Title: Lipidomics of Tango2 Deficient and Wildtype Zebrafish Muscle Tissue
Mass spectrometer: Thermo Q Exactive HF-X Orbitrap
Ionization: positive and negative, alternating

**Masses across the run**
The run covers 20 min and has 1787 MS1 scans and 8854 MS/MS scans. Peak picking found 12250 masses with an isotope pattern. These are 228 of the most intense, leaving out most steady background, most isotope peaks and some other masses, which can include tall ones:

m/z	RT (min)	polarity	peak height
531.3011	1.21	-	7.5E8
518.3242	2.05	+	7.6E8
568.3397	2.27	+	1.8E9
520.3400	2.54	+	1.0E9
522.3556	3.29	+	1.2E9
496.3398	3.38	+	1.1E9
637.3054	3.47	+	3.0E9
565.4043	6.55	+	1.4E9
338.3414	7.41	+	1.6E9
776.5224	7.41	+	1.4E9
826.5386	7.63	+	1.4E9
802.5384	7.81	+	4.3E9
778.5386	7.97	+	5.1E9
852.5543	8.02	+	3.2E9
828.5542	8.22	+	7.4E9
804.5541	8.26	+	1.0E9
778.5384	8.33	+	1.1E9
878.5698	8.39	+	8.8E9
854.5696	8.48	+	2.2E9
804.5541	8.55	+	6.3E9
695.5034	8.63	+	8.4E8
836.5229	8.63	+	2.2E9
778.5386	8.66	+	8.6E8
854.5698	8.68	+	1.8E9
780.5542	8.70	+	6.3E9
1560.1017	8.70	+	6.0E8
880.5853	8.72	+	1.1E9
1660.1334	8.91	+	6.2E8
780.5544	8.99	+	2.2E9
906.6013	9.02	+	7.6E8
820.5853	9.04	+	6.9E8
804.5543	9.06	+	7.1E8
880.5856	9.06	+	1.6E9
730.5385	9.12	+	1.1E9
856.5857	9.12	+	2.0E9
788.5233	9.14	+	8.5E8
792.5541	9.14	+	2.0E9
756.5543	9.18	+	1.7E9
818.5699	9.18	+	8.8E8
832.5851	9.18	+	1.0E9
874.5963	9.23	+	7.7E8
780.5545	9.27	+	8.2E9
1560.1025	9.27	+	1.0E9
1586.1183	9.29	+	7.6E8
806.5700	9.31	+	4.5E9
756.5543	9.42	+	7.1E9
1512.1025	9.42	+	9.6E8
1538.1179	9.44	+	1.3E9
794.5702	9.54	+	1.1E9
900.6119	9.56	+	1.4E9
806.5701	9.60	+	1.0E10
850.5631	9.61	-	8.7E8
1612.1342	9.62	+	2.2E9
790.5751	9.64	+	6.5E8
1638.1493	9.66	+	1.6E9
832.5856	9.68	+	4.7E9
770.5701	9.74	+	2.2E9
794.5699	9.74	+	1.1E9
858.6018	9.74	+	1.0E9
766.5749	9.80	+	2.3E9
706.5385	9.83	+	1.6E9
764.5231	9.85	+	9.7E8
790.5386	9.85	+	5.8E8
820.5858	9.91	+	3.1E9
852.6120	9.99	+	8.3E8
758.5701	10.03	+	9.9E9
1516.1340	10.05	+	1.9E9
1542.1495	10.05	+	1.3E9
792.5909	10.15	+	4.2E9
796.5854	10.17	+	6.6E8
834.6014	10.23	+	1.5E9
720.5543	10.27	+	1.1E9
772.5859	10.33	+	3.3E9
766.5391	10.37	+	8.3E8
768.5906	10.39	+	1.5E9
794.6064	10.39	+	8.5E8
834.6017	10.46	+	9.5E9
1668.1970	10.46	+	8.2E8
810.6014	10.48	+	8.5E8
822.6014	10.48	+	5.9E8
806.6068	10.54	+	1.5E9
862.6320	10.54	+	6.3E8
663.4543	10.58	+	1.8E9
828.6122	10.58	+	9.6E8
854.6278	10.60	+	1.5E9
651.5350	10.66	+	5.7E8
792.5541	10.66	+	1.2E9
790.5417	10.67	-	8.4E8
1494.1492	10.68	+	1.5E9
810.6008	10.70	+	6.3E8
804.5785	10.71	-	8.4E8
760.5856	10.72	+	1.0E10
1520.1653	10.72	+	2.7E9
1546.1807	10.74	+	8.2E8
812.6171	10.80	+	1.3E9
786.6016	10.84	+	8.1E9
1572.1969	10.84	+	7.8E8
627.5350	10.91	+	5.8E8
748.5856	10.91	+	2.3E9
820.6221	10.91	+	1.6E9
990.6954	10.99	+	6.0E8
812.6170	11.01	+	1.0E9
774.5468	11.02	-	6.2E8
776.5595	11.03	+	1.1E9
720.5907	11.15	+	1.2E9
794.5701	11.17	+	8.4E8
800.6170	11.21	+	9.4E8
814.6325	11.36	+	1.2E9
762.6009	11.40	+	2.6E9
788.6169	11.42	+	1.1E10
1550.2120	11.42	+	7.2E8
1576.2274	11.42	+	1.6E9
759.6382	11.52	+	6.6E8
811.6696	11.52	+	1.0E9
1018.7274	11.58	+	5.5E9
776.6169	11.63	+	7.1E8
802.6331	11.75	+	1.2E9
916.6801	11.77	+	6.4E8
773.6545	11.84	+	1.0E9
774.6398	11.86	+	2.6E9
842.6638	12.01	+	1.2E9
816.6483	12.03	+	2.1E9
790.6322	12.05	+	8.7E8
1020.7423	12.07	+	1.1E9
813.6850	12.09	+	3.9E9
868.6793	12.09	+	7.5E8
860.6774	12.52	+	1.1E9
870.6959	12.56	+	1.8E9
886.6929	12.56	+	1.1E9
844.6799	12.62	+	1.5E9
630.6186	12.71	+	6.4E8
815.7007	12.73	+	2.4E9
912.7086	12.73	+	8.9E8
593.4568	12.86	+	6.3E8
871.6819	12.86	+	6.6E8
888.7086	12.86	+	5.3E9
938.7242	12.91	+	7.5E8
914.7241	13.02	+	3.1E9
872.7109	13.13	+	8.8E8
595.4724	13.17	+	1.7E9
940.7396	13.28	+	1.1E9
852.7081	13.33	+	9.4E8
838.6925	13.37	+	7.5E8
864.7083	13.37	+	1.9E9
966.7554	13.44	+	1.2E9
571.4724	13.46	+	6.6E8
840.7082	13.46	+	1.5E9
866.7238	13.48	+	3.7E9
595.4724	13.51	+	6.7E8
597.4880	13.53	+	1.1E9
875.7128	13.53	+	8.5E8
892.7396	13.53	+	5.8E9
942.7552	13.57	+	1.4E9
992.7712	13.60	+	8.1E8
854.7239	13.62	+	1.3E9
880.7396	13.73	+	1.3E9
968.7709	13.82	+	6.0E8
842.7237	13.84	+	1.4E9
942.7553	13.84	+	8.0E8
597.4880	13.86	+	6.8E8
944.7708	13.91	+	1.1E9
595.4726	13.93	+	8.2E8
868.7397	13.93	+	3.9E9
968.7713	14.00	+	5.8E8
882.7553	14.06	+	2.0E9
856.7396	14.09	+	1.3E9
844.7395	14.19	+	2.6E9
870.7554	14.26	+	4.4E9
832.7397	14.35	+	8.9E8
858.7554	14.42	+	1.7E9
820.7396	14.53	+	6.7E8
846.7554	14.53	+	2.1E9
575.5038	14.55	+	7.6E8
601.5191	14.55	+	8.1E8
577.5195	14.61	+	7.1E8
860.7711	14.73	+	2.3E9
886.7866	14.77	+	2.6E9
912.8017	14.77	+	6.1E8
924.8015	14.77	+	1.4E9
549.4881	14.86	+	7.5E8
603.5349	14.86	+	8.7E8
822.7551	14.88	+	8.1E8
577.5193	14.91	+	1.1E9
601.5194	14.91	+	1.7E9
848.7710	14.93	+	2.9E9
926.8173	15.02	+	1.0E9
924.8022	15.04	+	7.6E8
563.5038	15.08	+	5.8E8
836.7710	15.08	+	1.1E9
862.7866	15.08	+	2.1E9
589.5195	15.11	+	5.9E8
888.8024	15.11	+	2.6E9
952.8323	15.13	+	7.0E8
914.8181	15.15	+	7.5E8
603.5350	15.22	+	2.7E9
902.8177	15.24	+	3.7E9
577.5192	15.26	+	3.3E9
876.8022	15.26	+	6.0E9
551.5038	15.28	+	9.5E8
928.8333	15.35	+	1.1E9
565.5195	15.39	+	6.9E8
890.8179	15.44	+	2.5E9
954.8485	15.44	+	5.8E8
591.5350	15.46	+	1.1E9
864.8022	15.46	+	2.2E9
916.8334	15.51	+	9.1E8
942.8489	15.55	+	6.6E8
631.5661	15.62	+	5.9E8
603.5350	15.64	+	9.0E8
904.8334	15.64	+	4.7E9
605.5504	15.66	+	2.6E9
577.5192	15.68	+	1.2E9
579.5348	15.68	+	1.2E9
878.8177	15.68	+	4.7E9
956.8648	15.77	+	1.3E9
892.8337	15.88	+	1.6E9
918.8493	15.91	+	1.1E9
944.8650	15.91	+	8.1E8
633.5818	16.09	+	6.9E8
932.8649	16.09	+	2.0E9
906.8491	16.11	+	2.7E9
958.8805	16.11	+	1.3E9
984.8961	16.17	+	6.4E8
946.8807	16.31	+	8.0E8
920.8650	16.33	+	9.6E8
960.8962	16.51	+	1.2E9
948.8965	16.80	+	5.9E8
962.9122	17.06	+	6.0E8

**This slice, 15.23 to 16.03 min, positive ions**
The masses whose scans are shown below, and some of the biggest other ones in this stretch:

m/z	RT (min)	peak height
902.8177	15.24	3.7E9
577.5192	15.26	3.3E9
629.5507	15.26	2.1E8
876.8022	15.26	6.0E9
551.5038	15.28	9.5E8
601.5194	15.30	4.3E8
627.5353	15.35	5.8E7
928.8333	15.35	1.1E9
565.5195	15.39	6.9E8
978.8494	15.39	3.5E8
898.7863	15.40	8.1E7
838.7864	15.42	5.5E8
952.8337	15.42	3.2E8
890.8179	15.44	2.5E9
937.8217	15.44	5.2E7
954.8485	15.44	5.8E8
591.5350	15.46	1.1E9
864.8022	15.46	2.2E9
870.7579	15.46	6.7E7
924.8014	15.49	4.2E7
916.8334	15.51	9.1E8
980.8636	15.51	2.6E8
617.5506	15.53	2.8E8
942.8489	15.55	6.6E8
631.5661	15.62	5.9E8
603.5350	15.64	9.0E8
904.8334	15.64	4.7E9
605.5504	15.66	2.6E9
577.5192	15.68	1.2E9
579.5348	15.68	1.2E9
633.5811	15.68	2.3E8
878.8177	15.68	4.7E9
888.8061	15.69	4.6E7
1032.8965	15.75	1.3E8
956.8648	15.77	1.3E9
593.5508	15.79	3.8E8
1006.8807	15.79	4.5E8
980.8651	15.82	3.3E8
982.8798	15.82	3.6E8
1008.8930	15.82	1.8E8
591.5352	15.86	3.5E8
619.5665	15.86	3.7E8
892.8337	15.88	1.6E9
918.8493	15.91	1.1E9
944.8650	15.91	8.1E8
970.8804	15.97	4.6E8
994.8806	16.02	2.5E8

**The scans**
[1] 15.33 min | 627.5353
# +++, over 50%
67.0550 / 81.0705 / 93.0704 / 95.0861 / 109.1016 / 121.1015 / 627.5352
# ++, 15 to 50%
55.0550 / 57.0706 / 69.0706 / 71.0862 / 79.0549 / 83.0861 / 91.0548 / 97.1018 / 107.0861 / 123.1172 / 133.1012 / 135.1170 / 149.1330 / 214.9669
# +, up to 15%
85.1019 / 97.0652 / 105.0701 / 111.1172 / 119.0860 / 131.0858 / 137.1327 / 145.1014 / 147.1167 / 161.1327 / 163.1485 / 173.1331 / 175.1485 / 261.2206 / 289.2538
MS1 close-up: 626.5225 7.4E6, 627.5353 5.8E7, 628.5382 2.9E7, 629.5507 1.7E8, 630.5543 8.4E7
C41H71O4+; most likely C41H72O5 as [M+H-H2O]+. No structure assigned. Estimated probability 0.87. Class: Glycerolipids.
Fragment ions: 55.0550 = C4H7+; 57.0706 = C4H9+; 67.0550 = C5H7+; 69.0706 = C5H9+; 71.0862 = C5H11+; 79.0549 = C6H7+; 81.0705 = C6H9+; 83.0861 = C6H11+; 85.1019 = C6H13+; 91.0548 = C7H7+; 93.0704 = C7H9+; 95.0861 = C7H11+; 97.0652 = C6H9O+; 97.1018 = C7H13+; 105.0701 = C8H9+; 107.0861 = C8H11+; 109.1016 = C8H13+; 111.1172 = C8H15+; 119.0860 = C9H11+; 121.1015 = C9H13+; 123.1172 = C9H15+; 131.0858 = C10H11+; 133.1012 = C10H13+; 135.1170 = C10H15+; 137.1327 = C10H17+; 145.1014 = C11H13+; 147.1167 = C11H15+; 149.1330 = C11H17+; 161.1327 = C12H17+; 163.1485 = C12H19+; 173.1331 = C13H17+; 175.1485 = C13H19+; 289.2538 = C20H33O+; 627.5352 = precursor

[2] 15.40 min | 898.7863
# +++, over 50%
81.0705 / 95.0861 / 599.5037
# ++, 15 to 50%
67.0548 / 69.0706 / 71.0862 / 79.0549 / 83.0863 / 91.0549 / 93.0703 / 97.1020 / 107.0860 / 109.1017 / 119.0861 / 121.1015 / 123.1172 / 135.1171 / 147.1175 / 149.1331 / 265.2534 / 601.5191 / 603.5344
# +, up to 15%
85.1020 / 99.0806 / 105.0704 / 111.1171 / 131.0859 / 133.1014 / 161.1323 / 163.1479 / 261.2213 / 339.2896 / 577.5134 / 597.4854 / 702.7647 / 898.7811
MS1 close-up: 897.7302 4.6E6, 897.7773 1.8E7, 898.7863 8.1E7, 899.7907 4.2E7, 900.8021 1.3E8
Tentative composition C55H105NNaO6+. Another ion of the same compound would help confirm this. Estimated probability 0.78.
Fragment ions: 67.0548 = C5H7+; 69.0706 = C5H9+; 71.0862 = C5H11+; 79.0549 = C6H7+; 81.0705 = C6H9+; 83.0863 = C6H11+; 85.1020 = C6H13+; 91.0549 = C7H7+; 93.0703 = C7H9+; 95.0861 = C7H11+; 97.1020 = C7H13+; 99.0806 = C6H11O+; 105.0704 = C8H9+; 107.0860 = C8H11+; 109.1017 = C8H13+; 111.1171 = C8H15+; 119.0861 = C9H11+; 121.1015 = C9H13+; 123.1172 = C9H15+; 131.0859 = C10H11+; 133.1014 = C10H13+; 135.1171 = C10H15+; 147.1175 = C11H15+; 149.1331 = C11H17+; 161.1323 = C12H17+; 163.1479 = C12H19+; 265.2534 = C18H33O+; 339.2896 = C19H40NaO3+; 599.5037 = C37H68NaO4+; 601.5191 = C37H70NaO4+; 603.5344 = C37H72NaO4+; 898.7811 = precursor

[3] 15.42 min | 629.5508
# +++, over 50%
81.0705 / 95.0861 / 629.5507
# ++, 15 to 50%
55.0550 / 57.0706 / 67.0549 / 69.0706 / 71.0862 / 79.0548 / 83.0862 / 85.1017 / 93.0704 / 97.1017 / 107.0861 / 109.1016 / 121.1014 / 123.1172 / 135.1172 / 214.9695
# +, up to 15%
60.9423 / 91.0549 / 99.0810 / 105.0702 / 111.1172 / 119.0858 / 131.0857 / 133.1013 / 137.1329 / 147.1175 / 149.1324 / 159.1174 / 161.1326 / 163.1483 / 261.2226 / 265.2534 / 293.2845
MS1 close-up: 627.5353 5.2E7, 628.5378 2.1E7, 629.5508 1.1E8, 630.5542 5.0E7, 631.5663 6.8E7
Tentative composition C41H73O4+. Estimated probability 0.74.
Fragment ions: 55.0550 = C4H7+; 57.0706 = C4H9+; 67.0549 = C5H7+; 69.0706 = C5H9+; 71.0862 = C5H11+; 79.0548 = C6H7+; 81.0705 = C6H9+; 83.0862 = C6H11+; 85.1017 = C6H13+; 91.0549 = C7H7+; 93.0704 = C7H9+; 95.0861 = C7H11+; 97.1017 = C7H13+; 99.0810 = C6H11O+; 105.0702 = C8H9+; 107.0861 = C8H11+; 109.1016 = C8H13+; 111.1172 = C8H15+; 119.0858 = C9H11+; 121.1014 = C9H13+; 123.1172 = C9H15+; 131.0857 = C10H11+; 133.1013 = C10H13+; 135.1172 = C10H15+; 137.1329 = C10H17+; 147.1175 = C11H15+; 149.1324 = C11H17+; 159.1174 = C12H15+; 161.1326 = C12H17+; 163.1483 = C12H19+; 261.2226 = C18H29O+; 265.2534 = C18H33O+; 293.2845 = C20H37O+; 629.5507 = precursor

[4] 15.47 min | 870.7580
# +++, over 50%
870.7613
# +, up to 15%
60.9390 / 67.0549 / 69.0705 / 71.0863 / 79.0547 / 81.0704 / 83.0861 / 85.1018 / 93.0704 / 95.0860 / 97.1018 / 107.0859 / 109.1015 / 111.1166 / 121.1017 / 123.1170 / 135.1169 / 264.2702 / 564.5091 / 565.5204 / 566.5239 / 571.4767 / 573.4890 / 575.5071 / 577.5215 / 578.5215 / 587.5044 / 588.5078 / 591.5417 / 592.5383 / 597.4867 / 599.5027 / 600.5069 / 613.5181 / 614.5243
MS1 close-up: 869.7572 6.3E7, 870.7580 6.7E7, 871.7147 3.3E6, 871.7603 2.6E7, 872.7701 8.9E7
Tentative composition C54H102NaO6+.

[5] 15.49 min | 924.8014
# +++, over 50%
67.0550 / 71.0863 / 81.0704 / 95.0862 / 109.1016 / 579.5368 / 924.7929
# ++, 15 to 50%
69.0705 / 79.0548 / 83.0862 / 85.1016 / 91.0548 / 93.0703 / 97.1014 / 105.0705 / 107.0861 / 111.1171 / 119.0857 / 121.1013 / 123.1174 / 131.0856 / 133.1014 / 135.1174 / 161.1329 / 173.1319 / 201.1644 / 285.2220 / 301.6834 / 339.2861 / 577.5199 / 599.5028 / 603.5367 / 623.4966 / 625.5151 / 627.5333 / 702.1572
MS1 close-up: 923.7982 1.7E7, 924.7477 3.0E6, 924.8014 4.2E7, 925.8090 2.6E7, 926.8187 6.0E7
Fragments with one fitting formula: 161.1329 C12H17+, 135.1174 C10H15+, 133.1014 C10H13+, 131.0856 C10H11+, 123.1174 C9H15+, 121.1013 C9H13+, 119.0857 C9H11+, 111.1171 C8H15+, 109.1016 C8H13+, 107.0861 C8H11+, 105.0705 C8H9+, 97.1014 C7H13+, 95.0862 C7H11+, 93.0703 C7H9+, 91.0548 C7H7+, 85.1016 C6H13+, 83.0862 C6H11+, 81.0704 C6H9+, 79.0548 C6H7+, 71.0863 C5H11+, 69.0705 C5H9+, 67.0550 C5H7+. Commonly read as 91.0548 (benzyl or tropylium), though other structures fit. Formula: undetermined. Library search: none.

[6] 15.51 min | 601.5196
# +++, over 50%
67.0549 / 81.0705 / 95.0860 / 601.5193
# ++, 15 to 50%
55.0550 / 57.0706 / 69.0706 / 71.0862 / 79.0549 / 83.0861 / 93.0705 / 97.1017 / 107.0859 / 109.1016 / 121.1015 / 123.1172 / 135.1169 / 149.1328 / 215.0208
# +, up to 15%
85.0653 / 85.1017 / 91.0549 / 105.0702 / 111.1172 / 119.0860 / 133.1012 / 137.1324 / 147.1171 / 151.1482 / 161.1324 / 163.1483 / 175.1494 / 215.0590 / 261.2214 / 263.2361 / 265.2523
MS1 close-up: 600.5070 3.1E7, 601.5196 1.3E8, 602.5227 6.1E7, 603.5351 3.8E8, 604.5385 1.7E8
C39H69O4+; most likely C39H70O5 as [M+H-H2O]+. No structure assigned. Estimated probability 0.90. Class: Glycerolipids.
Fragment ions: 55.0550 = C4H7+; 57.0706 = C4H9+; 67.0549 = C5H7+; 69.0706 = C5H9+; 71.0862 = C5H11+; 79.0549 = C6H7+; 81.0705 = C6H9+; 83.0861 = C6H11+; 85.0653 = C5H9O+; 85.1017 = C6H13+; 91.0549 = C7H7+; 93.0705 = C7H9+; 95.0860 = C7H11+; 97.1017 = C7H13+; 105.0702 = C8H9+; 107.0859 = C8H11+; 109.1016 = C8H13+; 111.1172 = C8H15+; 119.0860 = C9H11+; 121.1015 = C9H13+; 123.1172 = C9H15+; 133.1012 = C10H13+; 135.1169 = C10H15+; 137.1324 = C10H17+; 147.1171 = C11H15+; 149.1328 = C11H17+; 151.1482 = C11H19+; 161.1324 = C12H17+; 163.1483 = C12H19+; 175.1494 = C13H19+; 601.5193 = precursor

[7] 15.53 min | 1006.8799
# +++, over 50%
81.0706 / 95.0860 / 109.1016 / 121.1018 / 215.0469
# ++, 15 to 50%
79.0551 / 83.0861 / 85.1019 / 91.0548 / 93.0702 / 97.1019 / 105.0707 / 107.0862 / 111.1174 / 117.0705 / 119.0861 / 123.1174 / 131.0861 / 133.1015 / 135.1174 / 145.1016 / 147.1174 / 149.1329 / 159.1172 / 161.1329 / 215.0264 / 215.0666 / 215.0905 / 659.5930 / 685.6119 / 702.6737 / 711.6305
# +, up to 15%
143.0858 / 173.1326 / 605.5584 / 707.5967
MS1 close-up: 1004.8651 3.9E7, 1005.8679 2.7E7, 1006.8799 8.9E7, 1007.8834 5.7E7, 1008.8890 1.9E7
C65H116NO6+; most likely C65H112O6 as [M+NH4]+. No structure assigned. This scan alone may not settle the call. Estimated probability 0.92.
Fragment ions: 79.0551 = C6H7+; 81.0706 = C6H9+; 83.0861 = C6H11+; 85.1019 = C6H13+; 91.0548 = C7H7+; 93.0702 = C7H9+; 95.0860 = C7H11+; 97.1019 = C7H13+; 105.0707 = C8H9+; 107.0862 = C8H11+; 109.1016 = C8H13+; 111.1174 = C8H15+; 117.0705 = C9H9+; 119.0861 = C9H11+; 121.1018 = C9H13+; 123.1174 = C9H15+; 131.0861 = C10H11+; 133.1015 = C10H13+; 135.1174 = C10H15+; 143.0858 = C11H11+; 145.1016 = C11H13+; 147.1174 = C11H15+; 149.1329 = C11H17+; 159.1172 = C12H15+; 161.1329 = C12H17+; 173.1326 = C13H17+; 711.6305 = C47H83O4+

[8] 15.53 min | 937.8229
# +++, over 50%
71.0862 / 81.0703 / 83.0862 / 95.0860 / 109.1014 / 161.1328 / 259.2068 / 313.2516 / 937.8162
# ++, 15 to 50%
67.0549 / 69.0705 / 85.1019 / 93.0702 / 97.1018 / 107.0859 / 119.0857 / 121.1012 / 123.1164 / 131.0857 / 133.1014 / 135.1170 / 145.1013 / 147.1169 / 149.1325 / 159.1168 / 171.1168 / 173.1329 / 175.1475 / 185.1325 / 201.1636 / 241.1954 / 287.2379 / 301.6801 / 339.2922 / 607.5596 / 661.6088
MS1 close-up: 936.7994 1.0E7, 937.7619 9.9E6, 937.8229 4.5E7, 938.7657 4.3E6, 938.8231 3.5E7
Fragments with one fitting formula: 173.1329 C13H17+, 161.1328 C12H17+, 147.1169 C11H15+, 145.1013 C11H13+, 135.1170 C10H15+, 133.1014 C10H13+, 131.0857 C10H11+, 121.1012 C9H13+, 119.0857 C9H11+, 109.1014 C8H13+, 107.0859 C8H11+, 97.1018 C7H13+, 95.0860 C7H11+, 93.0702 C7H9+, 85.1019 C6H13+, 83.0862 C6H11+, 81.0703 C6H9+, 71.0862 C5H11+, 69.0705 C5H9+, 67.0549 C5H7+. Formula: undetermined. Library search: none.

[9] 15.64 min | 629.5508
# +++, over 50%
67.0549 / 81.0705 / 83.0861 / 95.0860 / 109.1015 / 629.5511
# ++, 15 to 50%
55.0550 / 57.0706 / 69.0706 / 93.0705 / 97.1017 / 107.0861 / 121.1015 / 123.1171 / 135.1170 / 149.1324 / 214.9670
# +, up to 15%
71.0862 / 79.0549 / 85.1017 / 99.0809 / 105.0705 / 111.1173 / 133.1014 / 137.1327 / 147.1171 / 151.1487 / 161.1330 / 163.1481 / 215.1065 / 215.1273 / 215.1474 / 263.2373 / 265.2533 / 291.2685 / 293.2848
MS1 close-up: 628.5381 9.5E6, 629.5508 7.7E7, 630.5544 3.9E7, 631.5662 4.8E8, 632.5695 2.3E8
Tentative composition C41H73O4+. Estimated probability 0.74.
Fragment ions: 55.0550 = C4H7+; 57.0706 = C4H9+; 67.0549 = C5H7+; 69.0706 = C5H9+; 71.0862 = C5H11+; 79.0549 = C6H7+; 81.0705 = C6H9+; 83.0861 = C6H11+; 85.1017 = C6H13+; 93.0705 = C7H9+; 95.0860 = C7H11+; 97.1017 = C7H13+; 99.0809 = C6H11O+; 105.0705 = C8H9+; 107.0861 = C8H11+; 109.1015 = C8H13+; 111.1173 = C8H15+; 121.1015 = C9H13+; 123.1171 = C9H15+; 133.1014 = C10H13+; 135.1170 = C10H15+; 137.1327 = C10H17+; 147.1171 = C11H15+; 149.1324 = C11H17+; 151.1487 = C11H19+; 161.1330 = C12H17+; 163.1481 = C12H19+; 263.2373 = C18H31O+; 265.2533 = C18H33O+; 291.2685 = C20H35O+; 293.2848 = C20H37O+; 629.5511 = precursor

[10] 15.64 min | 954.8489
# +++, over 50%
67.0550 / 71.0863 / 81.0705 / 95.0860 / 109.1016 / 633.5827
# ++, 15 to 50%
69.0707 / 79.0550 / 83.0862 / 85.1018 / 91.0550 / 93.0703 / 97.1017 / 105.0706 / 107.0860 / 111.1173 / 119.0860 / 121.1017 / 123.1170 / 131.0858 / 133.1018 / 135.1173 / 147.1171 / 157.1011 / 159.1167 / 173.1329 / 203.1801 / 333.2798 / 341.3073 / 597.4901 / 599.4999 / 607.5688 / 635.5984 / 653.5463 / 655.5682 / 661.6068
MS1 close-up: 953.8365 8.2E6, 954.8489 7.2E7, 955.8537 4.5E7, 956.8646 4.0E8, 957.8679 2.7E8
Tentative composition C61H112NO6+.
Fragment ions: 67.0550 = C5H7+; 69.0707 = C5H9+; 71.0863 = C5H11+; 79.0550 = C6H7+; 81.0705 = C6H9+; 83.0862 = C6H11+; 85.1018 = C6H13+; 91.0550 = C7H7+; 93.0703 = C7H9+; 95.0860 = C7H11+; 97.1017 = C7H13+; 105.0706 = C8H9+; 107.0860 = C8H11+; 109.1016 = C8H13+; 111.1173 = C8H15+; 119.0860 = C9H11+; 121.1017 = C9H13+; 123.1170 = C9H15+; 131.0858 = C10H11+; 133.1018 = C10H13+; 135.1173 = C10H15+; 147.1171 = C11H15+; 157.1011 = C12H13+; 159.1167 = C12H15+; 173.1329 = C13H17+; 203.1801 = C15H23+; 333.2798 = C22H37O2+; 341.3073 = C21H41O3+; 597.4901 = C39H65O4+; 607.5688 = C39H75O4+; 633.5827 = C41H77O4+; 635.5984 = C41H79O4+; 655.5682 = C43H75O4+

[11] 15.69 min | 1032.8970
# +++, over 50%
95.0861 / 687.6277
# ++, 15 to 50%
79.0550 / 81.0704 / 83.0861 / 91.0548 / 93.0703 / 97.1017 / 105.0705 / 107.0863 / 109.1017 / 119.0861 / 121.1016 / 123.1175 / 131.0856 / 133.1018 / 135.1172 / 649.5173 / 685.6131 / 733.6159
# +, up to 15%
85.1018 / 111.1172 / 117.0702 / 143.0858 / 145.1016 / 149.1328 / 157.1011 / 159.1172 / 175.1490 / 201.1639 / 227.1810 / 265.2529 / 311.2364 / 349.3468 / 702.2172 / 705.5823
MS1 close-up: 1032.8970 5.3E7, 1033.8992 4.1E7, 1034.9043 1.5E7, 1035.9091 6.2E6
Ion formula C67H118NO6+; adduct and structure open. Estimated probability 1.00. Class: Glycerolipids.
Fragment ions: 79.0550 = C6H7+; 81.0704 = C6H9+; 83.0861 = C6H11+; 85.1018 = C6H13+; 91.0548 = C7H7+; 93.0703 = C7H9+; 95.0861 = C7H11+; 97.1017 = C7H13+; 105.0705 = C8H9+; 107.0863 = C8H11+; 109.1017 = C8H13+; 111.1172 = C8H15+; 117.0702 = C9H9+; 119.0861 = C9H11+; 121.1016 = C9H13+; 123.1175 = C9H15+; 131.0856 = C10H11+; 133.1018 = C10H13+; 135.1172 = C10H15+; 143.0858 = C11H11+; 145.1016 = C11H13+; 149.1328 = C11H17+; 157.1011 = C12H13+; 159.1172 = C12H15+; 175.1490 = C13H19+; 201.1639 = C15H21+; 227.1810 = C17H23+; 265.2529 = C18H33O+; 349.3468 = C24H45O+; 705.5823 = C47H77O4+; 733.6159 = C49H81O4+

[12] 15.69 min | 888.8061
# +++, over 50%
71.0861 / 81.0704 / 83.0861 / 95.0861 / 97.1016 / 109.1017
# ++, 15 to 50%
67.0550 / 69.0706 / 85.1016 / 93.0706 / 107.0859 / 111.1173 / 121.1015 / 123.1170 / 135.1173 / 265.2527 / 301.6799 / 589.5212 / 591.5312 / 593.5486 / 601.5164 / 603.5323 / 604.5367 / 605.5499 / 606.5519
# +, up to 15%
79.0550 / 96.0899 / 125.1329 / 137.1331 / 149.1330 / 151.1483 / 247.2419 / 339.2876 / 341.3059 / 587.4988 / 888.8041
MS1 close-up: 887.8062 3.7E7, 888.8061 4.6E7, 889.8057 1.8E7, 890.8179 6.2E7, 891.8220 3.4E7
C56H106NO6+; most likely C56H102O6 as [M+NH4]+. No structure assigned. Estimated probability 0.96. Class: Glycerolipids.
Fragment ions: 67.0550 = C5H7+; 69.0706 = C5H9+; 71.0861 = C5H11+; 79.0550 = C6H7+; 81.0704 = C6H9+; 83.0861 = C6H11+; 85.1016 = C6H13+; 93.0706 = C7H9+; 95.0861 = C7H11+; 97.1016 = C7H13+; 107.0859 = C8H11+; 109.1017 = C8H13+; 111.1173 = C8H15+; 121.1015 = C9H13+; 123.1170 = C9H15+; 125.1329 = C9H17+; 135.1173 = C10H15+; 137.1331 = C10H17+; 149.1330 = C11H17+; 151.1483 = C11H19+; 341.3059 = C21H41O3+; 589.5212 = C38H69O4+; 888.8041 = precursor

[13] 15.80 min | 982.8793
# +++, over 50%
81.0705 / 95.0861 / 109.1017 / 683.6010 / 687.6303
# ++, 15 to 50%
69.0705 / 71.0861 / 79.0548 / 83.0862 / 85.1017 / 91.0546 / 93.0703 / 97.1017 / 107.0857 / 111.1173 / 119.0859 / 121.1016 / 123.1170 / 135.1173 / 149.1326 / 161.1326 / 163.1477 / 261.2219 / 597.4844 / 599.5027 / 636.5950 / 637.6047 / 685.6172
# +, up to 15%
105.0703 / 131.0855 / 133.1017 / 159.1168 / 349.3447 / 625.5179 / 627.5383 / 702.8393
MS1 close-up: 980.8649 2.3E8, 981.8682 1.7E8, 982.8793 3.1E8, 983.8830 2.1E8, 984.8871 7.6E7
triacylglycerol; TG 60:5; C63H112O6; [M+NH4]+.
Fragment ions: 69.0705 = C5H9+; 71.0861 = C5H11+; 79.0548 = C6H7+; 81.0705 = C6H9+; 83.0862 = C6H11+; 85.1017 = C6H13+; 91.0546 = C7H7+; 93.0703 = C7H9+; 95.0861 = C7H11+; 97.1017 = C7H13+; 105.0703 = C8H9+; 107.0857 = C8H11+; 109.1017 = C8H13+; 111.1173 = C8H15+; 119.0859 = C9H11+; 121.1016 = C9H13+; 123.1170 = C9H15+; 131.0855 = C10H11+; 133.1017 = C10H13+; 135.1173 = C10H15+; 149.1326 = C11H17+; 159.1168 = C12H15+; 161.1326 = C12H17+; 261.2219 = C18H29O+; 627.5383 = C41H71O4+; 636.5950 = C40H78NO4+; 683.6010 = C45H79O4+; 685.6172 = C45H81O4+; 687.6303 = C45H83O4+

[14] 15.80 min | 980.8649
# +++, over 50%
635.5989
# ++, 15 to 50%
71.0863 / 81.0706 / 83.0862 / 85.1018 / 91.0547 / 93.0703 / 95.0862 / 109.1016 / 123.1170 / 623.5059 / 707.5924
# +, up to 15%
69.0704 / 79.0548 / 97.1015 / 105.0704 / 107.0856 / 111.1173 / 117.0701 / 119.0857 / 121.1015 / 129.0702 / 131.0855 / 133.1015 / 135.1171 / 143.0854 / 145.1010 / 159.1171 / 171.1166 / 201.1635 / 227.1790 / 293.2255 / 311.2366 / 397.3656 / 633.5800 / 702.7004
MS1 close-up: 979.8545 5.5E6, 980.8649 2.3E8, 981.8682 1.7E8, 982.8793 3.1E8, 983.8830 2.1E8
Tentative composition C63H114NO6+.
Fragment ions: 69.0704 = C5H9+; 71.0863 = C5H11+; 79.0548 = C6H7+; 81.0706 = C6H9+; 83.0862 = C6H11+; 85.1018 = C6H13+; 91.0547 = C7H7+; 93.0703 = C7H9+; 95.0862 = C7H11+; 97.1015 = C7H13+; 105.0704 = C8H9+; 107.0856 = C8H11+; 109.1016 = C8H13+; 111.1173 = C8H15+; 117.0701 = C9H9+; 119.0857 = C9H11+; 121.1015 = C9H13+; 123.1170 = C9H15+; 129.0702 = C10H9+; 131.0855 = C10H11+; 133.1015 = C10H13+; 135.1171 = C10H15+; 143.0854 = C11H11+; 145.1010 = C11H13+; 159.1171 = C12H15+; 171.1166 = C13H15+; 623.5059 = C41H67O4+; 635.5989 = C41H79O4+

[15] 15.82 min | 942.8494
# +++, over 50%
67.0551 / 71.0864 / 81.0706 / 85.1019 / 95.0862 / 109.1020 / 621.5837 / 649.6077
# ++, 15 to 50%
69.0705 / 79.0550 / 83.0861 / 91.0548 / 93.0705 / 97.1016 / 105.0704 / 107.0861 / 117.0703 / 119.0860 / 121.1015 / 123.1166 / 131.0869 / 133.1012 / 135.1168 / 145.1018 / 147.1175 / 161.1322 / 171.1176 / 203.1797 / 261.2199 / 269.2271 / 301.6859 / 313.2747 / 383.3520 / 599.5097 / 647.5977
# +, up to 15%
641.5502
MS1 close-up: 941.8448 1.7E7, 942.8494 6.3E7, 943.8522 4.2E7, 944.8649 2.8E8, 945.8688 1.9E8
C60H112NO6+; most likely C60H108O6 as [M+NH4]+. No structure assigned. Estimated probability 0.98. Class: Glycerolipids.
Fragment ions: 67.0551 = C5H7+; 69.0705 = C5H9+; 71.0864 = C5H11+; 79.0550 = C6H7+; 81.0706 = C6H9+; 83.0861 = C6H11+; 85.1019 = C6H13+; 91.0548 = C7H7+; 93.0705 = C7H9+; 95.0862 = C7H11+; 97.1016 = C7H13+; 105.0704 = C8H9+; 107.0861 = C8H11+; 109.1020 = C8H13+; 117.0703 = C9H9+; 119.0860 = C9H11+; 121.1015 = C9H13+; 123.1166 = C9H15+; 131.0869 = C10H11+; 133.1012 = C10H13+; 135.1168 = C10H15+; 145.1018 = C11H13+; 147.1175 = C11H15+; 161.1322 = C12H17+; 171.1176 = C13H15+; 203.1797 = C15H23+; 269.2271 = C20H29+; 313.2747 = C19H37O3+; 621.5837 = C40H77O4+

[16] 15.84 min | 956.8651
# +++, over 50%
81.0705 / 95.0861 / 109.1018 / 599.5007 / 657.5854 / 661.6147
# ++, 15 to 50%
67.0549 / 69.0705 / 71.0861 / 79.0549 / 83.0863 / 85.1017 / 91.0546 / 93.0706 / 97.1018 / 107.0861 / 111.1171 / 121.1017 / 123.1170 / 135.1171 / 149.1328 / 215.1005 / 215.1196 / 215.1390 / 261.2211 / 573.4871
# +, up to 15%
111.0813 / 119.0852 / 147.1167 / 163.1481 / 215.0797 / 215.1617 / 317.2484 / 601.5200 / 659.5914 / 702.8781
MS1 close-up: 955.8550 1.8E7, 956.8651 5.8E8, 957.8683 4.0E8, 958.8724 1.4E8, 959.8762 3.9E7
C61H114NO6+; most likely C61H110O6 as [M+NH4]+. No structure assigned. Estimated probability 0.97. Class: Glycerolipids.
Fragment ions: 67.0549 = C5H7+; 69.0705 = C5H9+; 71.0861 = C5H11+; 79.0549 = C6H7+; 81.0705 = C6H9+; 83.0863 = C6H11+; 85.1017 = C6H13+; 91.0546 = C7H7+; 93.0706 = C7H9+; 95.0861 = C7H11+; 97.1018 = C7H13+; 107.0861 = C8H11+; 109.1018 = C8H13+; 111.0813 = C7H11O+; 111.1171 = C8H15+; 119.0852 = C9H11+; 121.1017 = C9H13+; 123.1170 = C9H15+; 135.1171 = C10H15+; 147.1167 = C11H15+; 149.1328 = C11H17+; 163.1481 = C12H19+; 215.0797 = C9H13NO5+•; 317.2484 = C21H33O2+; 601.5200 = C39H69O4+; 657.5854 = C43H77O4+; 661.6147 = C43H81O4+

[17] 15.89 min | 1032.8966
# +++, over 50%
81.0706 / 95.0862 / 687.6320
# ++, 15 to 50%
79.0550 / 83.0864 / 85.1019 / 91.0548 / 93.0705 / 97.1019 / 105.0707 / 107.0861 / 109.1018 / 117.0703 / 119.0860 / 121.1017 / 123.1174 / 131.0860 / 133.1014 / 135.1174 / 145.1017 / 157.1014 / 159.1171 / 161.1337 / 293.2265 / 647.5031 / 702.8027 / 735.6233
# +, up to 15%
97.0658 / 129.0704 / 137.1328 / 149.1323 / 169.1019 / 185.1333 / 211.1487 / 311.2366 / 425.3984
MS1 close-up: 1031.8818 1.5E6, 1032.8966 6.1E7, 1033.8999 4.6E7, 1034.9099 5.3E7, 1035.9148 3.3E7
Tentative composition C67H118NO6+.
Fragment ions: 79.0550 = C6H7+; 81.0706 = C6H9+; 83.0864 = C6H11+; 85.1019 = C6H13+; 91.0548 = C7H7+; 93.0705 = C7H9+; 95.0862 = C7H11+; 97.0658 = C6H9O+; 97.1019 = C7H13+; 105.0707 = C8H9+; 107.0861 = C8H11+; 109.1018 = C8H13+; 117.0703 = C9H9+; 119.0860 = C9H11+; 121.1017 = C9H13+; 123.1174 = C9H15+; 129.0704 = C10H9+; 131.0860 = C10H11+; 133.1014 = C10H13+; 135.1174 = C10H15+; 137.1328 = C10H17+; 145.1017 = C11H13+; 149.1323 = C11H17+; 157.1014 = C12H13+; 159.1171 = C12H15+; 161.1337 = C12H17+; 169.1019 = C13H13+; 185.1333 = C14H17+; 211.1487 = C16H19+; 687.6320 = C45H83O4+

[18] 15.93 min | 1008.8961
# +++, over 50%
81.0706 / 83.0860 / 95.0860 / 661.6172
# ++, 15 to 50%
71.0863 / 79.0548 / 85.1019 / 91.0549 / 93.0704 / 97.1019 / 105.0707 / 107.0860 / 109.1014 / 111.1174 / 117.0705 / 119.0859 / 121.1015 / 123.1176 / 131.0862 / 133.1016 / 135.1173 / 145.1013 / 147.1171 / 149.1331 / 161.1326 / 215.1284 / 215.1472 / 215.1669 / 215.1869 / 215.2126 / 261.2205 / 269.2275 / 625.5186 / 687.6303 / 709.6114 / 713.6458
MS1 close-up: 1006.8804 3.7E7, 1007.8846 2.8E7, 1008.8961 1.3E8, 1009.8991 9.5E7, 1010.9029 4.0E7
triacylglycerol; TG 62:6; C65H114O6; [M+NH4]+.
Fragment ions: 71.0863 = C5H11+; 79.0548 = C6H7+; 81.0706 = C6H9+; 83.0860 = C6H11+; 85.1019 = C6H13+; 91.0549 = C7H7+; 93.0704 = C7H9+; 95.0860 = C7H11+; 97.1019 = C7H13+; 105.0707 = C8H9+; 107.0860 = C8H11+; 109.1014 = C8H13+; 111.1174 = C8H15+; 117.0705 = C9H9+; 119.0859 = C9H11+; 121.1015 = C9H13+; 123.1176 = C9H15+; 131.0862 = C10H11+; 133.1016 = C10H13+; 135.1173 = C10H15+; 145.1013 = C11H13+; 147.1171 = C11H15+; 149.1331 = C11H17+; 161.1326 = C12H17+; 215.1284 = C11H19O4+; 215.1669 = C15H21N+•; 269.2275 = C20H29+; 661.6172 = C43H81O4+; 687.6303 = C45H83O4+; 713.6458 = C47H85O4+

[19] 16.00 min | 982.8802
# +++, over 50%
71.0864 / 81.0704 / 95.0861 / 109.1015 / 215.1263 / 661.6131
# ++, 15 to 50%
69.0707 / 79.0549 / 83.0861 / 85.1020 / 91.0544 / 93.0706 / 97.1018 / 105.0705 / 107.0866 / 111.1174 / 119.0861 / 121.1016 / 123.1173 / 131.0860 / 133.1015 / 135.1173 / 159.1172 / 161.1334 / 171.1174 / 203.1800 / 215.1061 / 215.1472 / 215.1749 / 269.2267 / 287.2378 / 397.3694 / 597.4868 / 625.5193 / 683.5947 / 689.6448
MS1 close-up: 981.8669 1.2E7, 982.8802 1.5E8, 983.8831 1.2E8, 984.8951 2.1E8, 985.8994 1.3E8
Tentative composition C63H116NO6+.
Fragment ions: 69.0707 = C5H9+; 71.0864 = C5H11+; 79.0549 = C6H7+; 81.0704 = C6H9+; 83.0861 = C6H11+; 85.1020 = C6H13+; 91.0544 = C7H7+; 93.0706 = C7H9+; 95.0861 = C7H11+; 97.1018 = C7H13+; 105.0705 = C8H9+; 107.0866 = C8H11+; 109.1015 = C8H13+; 111.1174 = C8H15+; 119.0861 = C9H11+; 121.1016 = C9H13+; 123.1173 = C9H15+; 131.0860 = C10H11+; 133.1015 = C10H13+; 135.1173 = C10H15+; 159.1172 = C12H15+; 161.1334 = C12H17+; 171.1174 = C13H15+; 203.1800 = C15H23+; 269.2267 = C20H29+; 287.2378 = C20H31O+; 397.3694 = C25H49O3+; 689.6448 = C45H85O4+

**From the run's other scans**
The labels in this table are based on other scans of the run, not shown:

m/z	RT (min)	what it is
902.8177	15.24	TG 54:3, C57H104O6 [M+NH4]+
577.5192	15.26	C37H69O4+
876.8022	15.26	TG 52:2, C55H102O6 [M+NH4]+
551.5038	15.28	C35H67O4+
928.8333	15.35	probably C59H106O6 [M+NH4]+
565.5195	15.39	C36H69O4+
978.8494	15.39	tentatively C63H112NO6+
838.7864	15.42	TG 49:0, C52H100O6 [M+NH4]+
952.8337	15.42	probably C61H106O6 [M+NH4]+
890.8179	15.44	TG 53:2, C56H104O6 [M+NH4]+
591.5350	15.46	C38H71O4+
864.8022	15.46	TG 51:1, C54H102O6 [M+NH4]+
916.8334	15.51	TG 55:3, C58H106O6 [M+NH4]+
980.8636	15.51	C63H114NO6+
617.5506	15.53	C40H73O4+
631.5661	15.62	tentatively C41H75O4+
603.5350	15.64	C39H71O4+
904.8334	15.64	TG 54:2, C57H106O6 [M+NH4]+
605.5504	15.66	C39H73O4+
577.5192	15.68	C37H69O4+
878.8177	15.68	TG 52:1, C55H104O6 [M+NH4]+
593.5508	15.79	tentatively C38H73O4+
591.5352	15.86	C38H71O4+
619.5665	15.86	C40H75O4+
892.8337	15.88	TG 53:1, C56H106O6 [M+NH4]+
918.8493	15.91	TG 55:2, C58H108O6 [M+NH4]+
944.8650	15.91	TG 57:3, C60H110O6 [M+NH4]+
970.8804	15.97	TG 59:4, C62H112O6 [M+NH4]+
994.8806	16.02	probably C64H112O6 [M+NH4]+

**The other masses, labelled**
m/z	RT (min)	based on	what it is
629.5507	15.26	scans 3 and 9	tentatively C41H73O4+
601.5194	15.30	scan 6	probably C39H70O5 [M+H-H2O]+
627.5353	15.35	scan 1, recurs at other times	probably C41H72O5 [M+H-H2O]+ (perhaps background, or a peak's tail)
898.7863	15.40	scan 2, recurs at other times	tentatively C55H105NNaO6+ (perhaps background, or a peak's tail)
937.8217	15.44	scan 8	unknown
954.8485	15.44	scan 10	tentatively C61H112NO6+
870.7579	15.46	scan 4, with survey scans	probably an isotope peak of 869.7576
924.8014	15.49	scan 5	unknown
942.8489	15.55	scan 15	probably C60H108O6 [M+NH4]+
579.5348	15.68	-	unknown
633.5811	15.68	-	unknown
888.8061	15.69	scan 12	probably C56H102O6 [M+NH4]+
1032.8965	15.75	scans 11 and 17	C67H118NO6+
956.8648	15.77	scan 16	probably C61H110O6 [M+NH4]+
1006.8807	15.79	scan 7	probably C65H112O6 [M+NH4]+
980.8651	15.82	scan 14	tentatively C63H114NO6+
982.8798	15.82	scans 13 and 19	TG 60:5, C63H112O6 [M+NH4]+
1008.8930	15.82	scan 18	TG 62:6, C65H114O6 [M+NH4]+